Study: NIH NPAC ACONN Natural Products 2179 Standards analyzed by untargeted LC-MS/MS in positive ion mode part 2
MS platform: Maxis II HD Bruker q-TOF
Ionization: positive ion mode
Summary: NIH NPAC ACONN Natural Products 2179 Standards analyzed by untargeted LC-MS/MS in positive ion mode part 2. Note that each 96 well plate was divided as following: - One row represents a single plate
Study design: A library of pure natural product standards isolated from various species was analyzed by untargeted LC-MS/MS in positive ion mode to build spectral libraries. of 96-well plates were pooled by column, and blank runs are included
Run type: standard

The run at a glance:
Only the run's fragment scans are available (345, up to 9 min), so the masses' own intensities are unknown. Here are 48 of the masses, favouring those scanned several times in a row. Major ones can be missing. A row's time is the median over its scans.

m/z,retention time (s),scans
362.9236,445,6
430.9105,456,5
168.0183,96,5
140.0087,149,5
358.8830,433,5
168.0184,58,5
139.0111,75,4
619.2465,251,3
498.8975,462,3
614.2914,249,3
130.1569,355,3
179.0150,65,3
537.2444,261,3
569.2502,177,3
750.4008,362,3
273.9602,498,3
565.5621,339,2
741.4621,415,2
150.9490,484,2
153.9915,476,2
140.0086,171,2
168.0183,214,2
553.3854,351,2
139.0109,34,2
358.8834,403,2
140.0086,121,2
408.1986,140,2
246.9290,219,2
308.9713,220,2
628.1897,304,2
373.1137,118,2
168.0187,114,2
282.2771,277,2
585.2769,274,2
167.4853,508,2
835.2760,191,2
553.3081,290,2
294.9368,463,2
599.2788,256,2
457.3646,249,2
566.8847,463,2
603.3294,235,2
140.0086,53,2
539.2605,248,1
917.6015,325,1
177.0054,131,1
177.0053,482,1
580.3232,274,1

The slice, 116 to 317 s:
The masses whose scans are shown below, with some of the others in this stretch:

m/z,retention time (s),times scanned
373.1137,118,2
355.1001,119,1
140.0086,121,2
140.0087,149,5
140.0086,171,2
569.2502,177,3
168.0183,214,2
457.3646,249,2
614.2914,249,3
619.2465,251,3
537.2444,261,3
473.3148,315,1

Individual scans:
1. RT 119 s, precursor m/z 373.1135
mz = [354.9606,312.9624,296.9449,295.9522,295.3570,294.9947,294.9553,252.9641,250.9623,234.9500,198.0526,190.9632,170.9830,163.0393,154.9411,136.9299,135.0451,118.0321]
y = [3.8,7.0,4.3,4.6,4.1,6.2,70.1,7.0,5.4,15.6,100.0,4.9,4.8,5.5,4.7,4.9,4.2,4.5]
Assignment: The ion is C16H21O10+. Another ion of the same compound would help confirm this.

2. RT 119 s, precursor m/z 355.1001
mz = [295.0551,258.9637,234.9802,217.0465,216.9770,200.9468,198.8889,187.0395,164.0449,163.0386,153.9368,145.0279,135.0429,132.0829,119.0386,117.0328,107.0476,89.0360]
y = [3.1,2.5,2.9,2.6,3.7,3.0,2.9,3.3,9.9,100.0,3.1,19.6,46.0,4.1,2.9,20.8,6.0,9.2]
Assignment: Ion C16H19O9+, likely [M+H]+ of C16H18O9; structure open.
Candidates for C16H18O9 [M+H]+, with the chance of each: O=C(C=Cc1ccc(O)c(O)c1)OC1CC(O)CC(O)(C(=O)O)C1O: 6%; Cryptochlorogenic acid, O=C(C=Cc1ccc(O)c(O)c1)OC1C(O)CC(O)(C(=O)O)CC1O: 5%; something else: 89%

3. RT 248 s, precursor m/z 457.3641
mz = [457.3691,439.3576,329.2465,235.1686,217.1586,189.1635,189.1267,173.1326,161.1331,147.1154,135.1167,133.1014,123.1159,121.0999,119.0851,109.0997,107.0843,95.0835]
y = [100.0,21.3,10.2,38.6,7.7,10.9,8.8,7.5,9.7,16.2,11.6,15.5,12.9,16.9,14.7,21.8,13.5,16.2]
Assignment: The ion is C30H49O3+.
Candidates for C30H48O3 [M+H]+, with the chance of each: CC12CCC3C(C)(C)C(O)CCC3(C)C1CCC1C(=CC(=O)C3C(C)(C)C(O)CCC13C)C2: 7%; Glycyrrhetol, CC1(CO)CCC2(C)CCC3(C)C(=CC(=O)C4C5(C)CCC(O)C(C)(C)C5CCC43C)C2C1: 6%; something else: 87%

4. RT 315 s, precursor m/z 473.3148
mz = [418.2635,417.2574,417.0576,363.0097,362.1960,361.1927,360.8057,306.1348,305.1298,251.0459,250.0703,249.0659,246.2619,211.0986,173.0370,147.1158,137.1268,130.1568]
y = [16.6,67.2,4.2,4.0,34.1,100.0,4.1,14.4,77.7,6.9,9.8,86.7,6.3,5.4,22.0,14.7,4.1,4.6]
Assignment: Ion C29H46O3P+, likely [M+H]+ of C29H45O3P; structure open. Class: Benzene and substituted derivatives.
Candidates for C29H45O3P [M+H]+, with the chance of each: CC(C)(C)c1ccc(OP(C)(=O)Oc2ccc(C(C)(C)C)cc2C(C)(C)C)c(C(C)(C)C)c1: 25%; bis(2,4-ditert-butylphenyl) methyl phosphite, COP(Oc1ccc(C(C)(C)C)cc1C(C)(C)C)Oc1ccc(C(C)(C)C)cc1C(C)(C)C: 14%; Cc1cc(C(C)(C)C)c(OP(O)Oc2ccc(C(C)(C)C)cc2C(C)(C)C)c(C(C)(C)C)c1: 11%; something else: 50%

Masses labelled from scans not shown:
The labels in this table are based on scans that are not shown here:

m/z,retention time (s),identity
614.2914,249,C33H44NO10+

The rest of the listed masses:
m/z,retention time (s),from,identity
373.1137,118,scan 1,probably C16H21O10+
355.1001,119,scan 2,probably C16H18O9 [M+H]+
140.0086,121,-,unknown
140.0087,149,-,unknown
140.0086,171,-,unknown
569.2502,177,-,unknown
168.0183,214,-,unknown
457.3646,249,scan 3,C30H49O3+
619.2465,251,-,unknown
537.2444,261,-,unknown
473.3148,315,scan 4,probably C29H45O3P [M+H]+